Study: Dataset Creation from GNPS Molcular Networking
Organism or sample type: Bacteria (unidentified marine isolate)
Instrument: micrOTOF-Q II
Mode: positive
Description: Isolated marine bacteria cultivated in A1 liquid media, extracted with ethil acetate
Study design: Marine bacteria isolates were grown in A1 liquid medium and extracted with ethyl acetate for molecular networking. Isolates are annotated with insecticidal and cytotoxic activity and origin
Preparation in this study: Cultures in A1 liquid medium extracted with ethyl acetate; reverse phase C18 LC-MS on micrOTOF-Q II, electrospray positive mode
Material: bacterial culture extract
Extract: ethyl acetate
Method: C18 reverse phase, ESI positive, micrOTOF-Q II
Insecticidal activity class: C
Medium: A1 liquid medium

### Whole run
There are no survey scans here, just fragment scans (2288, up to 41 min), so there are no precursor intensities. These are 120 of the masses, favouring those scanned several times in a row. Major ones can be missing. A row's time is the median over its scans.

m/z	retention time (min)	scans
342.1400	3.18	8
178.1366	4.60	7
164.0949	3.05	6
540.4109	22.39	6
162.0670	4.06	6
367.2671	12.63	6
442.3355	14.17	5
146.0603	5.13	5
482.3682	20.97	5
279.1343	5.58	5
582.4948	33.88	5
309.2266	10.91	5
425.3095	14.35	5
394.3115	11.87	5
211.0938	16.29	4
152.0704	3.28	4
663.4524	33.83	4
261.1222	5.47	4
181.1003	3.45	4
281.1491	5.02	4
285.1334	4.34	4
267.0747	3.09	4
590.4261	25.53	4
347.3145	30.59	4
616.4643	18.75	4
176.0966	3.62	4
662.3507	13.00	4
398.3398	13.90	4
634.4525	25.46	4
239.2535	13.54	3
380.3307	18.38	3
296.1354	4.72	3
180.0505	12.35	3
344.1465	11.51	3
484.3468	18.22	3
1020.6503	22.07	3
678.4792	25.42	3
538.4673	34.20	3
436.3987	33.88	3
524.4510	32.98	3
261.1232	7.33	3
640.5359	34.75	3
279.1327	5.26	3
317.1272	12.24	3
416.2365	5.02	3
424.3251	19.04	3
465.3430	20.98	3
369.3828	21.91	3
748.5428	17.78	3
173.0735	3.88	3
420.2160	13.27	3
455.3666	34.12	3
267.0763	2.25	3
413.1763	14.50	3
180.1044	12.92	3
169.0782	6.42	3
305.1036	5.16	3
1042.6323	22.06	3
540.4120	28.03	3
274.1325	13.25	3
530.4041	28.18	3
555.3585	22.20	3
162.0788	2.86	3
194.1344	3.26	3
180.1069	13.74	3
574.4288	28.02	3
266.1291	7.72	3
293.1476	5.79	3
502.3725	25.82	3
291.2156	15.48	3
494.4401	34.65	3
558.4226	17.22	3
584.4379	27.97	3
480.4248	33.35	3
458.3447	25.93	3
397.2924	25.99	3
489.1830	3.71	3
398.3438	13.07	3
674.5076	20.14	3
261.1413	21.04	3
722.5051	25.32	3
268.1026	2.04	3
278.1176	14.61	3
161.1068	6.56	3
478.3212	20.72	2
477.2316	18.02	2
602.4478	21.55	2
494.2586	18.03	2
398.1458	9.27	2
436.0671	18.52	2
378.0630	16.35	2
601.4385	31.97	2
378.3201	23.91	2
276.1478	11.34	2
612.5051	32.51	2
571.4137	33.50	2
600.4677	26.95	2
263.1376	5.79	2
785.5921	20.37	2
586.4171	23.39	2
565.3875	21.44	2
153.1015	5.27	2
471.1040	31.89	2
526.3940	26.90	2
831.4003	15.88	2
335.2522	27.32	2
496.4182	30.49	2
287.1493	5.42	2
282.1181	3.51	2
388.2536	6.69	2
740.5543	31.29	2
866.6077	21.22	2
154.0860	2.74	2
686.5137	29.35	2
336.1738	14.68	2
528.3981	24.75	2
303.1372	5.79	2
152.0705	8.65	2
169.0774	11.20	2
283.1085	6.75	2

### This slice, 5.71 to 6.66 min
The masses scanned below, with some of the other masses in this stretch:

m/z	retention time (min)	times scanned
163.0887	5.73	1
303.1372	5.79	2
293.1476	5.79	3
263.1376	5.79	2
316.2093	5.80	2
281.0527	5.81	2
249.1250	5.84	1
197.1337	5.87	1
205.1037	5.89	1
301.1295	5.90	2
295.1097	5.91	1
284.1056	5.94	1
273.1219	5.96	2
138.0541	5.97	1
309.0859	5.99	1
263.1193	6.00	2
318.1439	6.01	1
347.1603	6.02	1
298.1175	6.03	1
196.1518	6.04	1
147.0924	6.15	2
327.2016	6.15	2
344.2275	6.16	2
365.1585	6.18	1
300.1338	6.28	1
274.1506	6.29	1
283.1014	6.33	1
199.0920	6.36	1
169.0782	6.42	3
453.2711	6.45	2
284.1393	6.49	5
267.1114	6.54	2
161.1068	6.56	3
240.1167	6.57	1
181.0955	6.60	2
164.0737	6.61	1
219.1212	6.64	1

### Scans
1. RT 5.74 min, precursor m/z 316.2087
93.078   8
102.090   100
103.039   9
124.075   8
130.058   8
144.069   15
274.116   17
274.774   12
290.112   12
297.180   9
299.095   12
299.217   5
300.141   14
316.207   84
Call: Best ion formula, uncertain: C16H30NO5+. This scan alone may not settle the call. Estimated probability 0.63.
Peak assignments: 102.090 = C5H12NO+; 103.039 = C4H7O3+; 124.075 = C7H10NO+ (C9H20O4 lost); 316.207 = precursor

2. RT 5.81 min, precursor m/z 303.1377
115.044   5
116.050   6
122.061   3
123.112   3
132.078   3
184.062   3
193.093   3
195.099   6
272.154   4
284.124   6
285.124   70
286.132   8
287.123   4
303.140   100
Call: Mass differences fit H2O to 285.124. Candidate ion formulas, none certain: C13H23N2O4S+ 0.20. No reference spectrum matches.

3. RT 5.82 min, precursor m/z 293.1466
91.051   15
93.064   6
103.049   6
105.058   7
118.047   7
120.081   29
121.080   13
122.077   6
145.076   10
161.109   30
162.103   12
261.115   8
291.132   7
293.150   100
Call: Best ion formula, uncertain: C15H21N2O4+. The call may need more than this one scan.

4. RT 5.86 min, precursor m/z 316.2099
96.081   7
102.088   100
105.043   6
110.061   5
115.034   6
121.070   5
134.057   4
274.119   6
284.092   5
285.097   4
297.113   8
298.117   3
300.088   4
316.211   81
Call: Best ion formula, uncertain: C16H30NO5+. This scan alone may not settle the call.

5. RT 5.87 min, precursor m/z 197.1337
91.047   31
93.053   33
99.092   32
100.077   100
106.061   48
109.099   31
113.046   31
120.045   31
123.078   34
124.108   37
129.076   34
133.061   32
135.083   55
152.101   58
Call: Formula: undetermined. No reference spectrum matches.

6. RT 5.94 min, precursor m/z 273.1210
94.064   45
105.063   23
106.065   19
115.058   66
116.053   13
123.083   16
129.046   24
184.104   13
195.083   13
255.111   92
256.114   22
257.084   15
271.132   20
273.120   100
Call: Best ion formula, uncertain: C15H17N2O3+. This scan alone may not settle the call.

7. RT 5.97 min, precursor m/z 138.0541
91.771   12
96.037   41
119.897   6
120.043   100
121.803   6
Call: The ion is C7H8NO2+. Estimated probability 0.95.
Peak assignments: 120.043 = C7H6NO+ (H2O lost)

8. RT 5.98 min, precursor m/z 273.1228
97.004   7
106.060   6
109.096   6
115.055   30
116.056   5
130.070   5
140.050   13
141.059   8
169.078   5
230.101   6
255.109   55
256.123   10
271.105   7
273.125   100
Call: Best ion formula, uncertain: C15H17N2O3+. This scan alone may not settle the call. Estimated probability 0.71.
Peak assignments: 97.004 = C3HN2O2+ (C12H16O lost); 115.055 = C9H7+ (C6H10N2O3 lost); 140.050 = C10H6N+ (C5H11NO3 lost); 255.109 = C15H15N2O2+ (H2O lost); 273.125 = precursor

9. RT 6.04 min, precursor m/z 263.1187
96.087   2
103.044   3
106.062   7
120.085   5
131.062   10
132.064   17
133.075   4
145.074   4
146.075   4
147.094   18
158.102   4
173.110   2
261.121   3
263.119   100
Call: The ion at 132.064 would be the monomer if this is a proton-bound dimer. Formula: undetermined. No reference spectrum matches.

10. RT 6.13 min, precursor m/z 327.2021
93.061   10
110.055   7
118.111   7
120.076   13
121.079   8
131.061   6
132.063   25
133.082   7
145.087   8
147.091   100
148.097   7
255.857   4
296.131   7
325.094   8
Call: Best ion formula, uncertain: C14H31O8+. Another ion of the same compound would help confirm this. Much of the strong signal is not assigned to this ion.

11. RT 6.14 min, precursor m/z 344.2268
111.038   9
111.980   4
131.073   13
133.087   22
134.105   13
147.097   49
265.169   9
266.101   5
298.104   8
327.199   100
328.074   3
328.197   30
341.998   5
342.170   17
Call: The ion is C14H34NO8+. This scan alone may not settle the call. Estimated probability 0.93.
Peak assignments: 133.087 = C6H13O3+; 327.199 = C14H31O8+ (NH3 lost); 328.197 = C13H30NO8+ (CH4 lost)

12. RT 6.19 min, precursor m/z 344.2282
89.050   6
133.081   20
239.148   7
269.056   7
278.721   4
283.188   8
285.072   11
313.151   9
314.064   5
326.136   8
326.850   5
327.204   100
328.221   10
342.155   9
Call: The ion is C14H34NO8+. This scan alone may not settle the call.

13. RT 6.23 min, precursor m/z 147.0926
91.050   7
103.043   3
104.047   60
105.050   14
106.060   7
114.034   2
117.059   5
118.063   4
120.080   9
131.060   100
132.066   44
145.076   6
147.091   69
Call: Tentative: Dimethylbenzimidazole (C9H10N2, [M+H]+), Cc1cc2nc[nH]c2cc1C, or a close isomer. Compound class: Organoheterocyclic compounds > Benzimidazoles.
Peak assignments: 104.047 = C7H6N+ (C2H5N lost); 118.063 = C8H8N+ (CH3N lost); 120.080 = C8H10N+ (HCN lost); 131.060 = C8H7N2+ (CH4 lost); 147.091 = precursor

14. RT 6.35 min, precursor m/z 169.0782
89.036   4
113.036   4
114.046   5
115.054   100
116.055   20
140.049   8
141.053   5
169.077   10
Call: Ion C11H9N2+, likely [M+H]+ of C11H8N2; structure open. Estimated probability 0.90. Class: Indoles and derivatives.
Peak assignments: 115.054 = C9H7+ (C2H2N2 lost); 140.049 = C10H6N+ (CH3N lost); 169.077 = precursor
Ranked candidates for C11H8N2 [M+H]+: Norharman, c1ccc2c(c1)[nH]c1cnccc12 (6%); Carboline, c1ccc2c(c1)[nH]c1ncccc12 (5%); none of these (89%)

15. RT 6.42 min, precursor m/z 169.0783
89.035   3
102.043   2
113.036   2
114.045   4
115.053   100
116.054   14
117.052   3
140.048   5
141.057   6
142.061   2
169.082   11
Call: Ion C11H9N2+, likely [M+H]+ of C11H8N2; structure open. Estimated probability 0.90. Class: Indoles and derivatives.
Peak assignments: 115.053 = C9H7+ (C2H2N2 lost); 140.048 = C10H6N+ (CH3N lost)
Ranked candidates for C11H8N2 [M+H]+: Norharman, c1ccc2c(c1)[nH]c1cnccc12 (6%); Carboline, c1ccc2c(c1)[nH]c1ncccc12 (5%); none of these (89%)

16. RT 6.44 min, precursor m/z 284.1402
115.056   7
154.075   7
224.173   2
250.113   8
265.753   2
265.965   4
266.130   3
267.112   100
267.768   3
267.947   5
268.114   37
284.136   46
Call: Reads as metal adduct ion. Estimated probability 0.69.

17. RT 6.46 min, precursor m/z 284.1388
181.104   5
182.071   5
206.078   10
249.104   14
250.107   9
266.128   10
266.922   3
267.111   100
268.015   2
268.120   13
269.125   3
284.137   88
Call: Reads as metal adduct ion. Estimated probability 0.69.

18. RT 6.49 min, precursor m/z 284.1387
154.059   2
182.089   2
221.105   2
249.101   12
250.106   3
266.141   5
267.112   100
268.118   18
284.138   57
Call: Reads as metal adduct ion. Estimated probability 0.69.

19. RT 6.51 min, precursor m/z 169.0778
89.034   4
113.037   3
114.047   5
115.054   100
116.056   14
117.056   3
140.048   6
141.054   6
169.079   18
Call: Ion C11H9N2+, likely [M+H]+ of C11H8N2; structure open. Estimated probability 0.90. Class: Indoles and derivatives.
Peak assignments: 115.054 = C9H7+ (C2H2N2 lost); 140.048 = C10H6N+ (CH3N lost)
Ranked candidates for C11H8N2 [M+H]+: Norharman, c1ccc2c(c1)[nH]c1cnccc12 (6%); Carboline, c1ccc2c(c1)[nH]c1ncccc12 (5%); none of these (89%)

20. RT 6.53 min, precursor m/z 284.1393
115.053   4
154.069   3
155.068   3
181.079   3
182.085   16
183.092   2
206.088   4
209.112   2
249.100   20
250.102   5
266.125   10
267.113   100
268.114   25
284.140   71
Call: Reads as metal adduct ion. Estimated probability 0.69.

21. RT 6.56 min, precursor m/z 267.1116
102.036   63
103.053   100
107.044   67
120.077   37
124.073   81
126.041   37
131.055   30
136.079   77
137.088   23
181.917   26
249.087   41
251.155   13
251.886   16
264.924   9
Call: Candidate ion formulas, none certain: C8H19N4O4S+ 0.23. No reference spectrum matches.

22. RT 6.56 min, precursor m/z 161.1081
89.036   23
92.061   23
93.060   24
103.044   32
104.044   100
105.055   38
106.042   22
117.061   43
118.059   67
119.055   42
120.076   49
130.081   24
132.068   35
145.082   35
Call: Best ion formula, uncertain: C10H13N2+. This scan alone may not settle the call. Much of the strong signal is not assigned to this ion.

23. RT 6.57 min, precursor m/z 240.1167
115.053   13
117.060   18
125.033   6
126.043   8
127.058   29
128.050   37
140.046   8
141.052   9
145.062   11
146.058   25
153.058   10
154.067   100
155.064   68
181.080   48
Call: Candidate ion formulas, none certain: C11H18N3OS+ 0.31. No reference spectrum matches.

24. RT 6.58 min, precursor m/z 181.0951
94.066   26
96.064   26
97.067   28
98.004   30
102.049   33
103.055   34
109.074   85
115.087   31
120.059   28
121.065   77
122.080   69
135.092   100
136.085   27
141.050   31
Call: Low-mass fragments fit 122.080 C4H12NO3+, 115.087 C5H11N2O+. Formula: undetermined. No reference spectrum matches.

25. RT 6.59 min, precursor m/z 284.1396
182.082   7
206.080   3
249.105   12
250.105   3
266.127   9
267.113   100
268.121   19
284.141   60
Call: Reads as metal adduct ion. Estimated probability 0.69.

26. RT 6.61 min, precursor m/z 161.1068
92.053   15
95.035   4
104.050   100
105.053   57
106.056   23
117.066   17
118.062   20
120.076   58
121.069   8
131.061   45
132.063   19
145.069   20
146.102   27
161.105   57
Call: Best ion formula, uncertain: C10H13N2+. This scan alone may not settle the call. Much of the strong signal is not assigned to this ion.

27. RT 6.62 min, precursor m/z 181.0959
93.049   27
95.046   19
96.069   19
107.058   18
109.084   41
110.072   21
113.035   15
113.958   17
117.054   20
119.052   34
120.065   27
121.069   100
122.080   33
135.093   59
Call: Formula: undetermined. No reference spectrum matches.

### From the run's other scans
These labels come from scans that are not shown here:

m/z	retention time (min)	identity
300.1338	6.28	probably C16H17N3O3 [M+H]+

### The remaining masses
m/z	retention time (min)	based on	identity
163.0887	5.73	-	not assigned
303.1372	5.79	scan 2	not assigned
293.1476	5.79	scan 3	tentatively C15H21N2O4+
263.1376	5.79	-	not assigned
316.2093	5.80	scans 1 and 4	tentatively C16H30NO5+
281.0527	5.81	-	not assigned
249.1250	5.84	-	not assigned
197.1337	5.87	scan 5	not assigned
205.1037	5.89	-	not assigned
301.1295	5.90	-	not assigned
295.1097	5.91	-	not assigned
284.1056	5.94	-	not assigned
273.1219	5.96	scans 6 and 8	tentatively C15H17N2O3+
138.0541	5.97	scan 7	C7H8NO2+
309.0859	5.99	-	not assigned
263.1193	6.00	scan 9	not assigned
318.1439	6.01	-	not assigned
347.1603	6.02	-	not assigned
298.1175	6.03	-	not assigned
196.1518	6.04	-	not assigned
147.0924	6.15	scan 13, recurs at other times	tentatively Dimethylbenzimidazole or an isomer, C9H10N2 [M+H]+ (perhaps background, or a peak's tail)
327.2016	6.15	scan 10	tentatively C14H31O8+ (the spectrum may be mixed)
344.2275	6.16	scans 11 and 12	probably C14H34NO8+
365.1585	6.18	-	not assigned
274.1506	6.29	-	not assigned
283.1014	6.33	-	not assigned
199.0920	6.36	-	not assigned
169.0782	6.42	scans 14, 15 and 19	probably C11H8N2 [M+H]+
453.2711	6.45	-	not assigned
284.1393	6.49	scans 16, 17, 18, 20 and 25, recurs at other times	probably a metal adduct ion (perhaps background, or a peak's tail)
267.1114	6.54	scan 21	not assigned
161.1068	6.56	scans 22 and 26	tentatively C10H13N2+ (the spectrum may be mixed)
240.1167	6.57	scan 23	not assigned
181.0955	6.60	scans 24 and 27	not assigned
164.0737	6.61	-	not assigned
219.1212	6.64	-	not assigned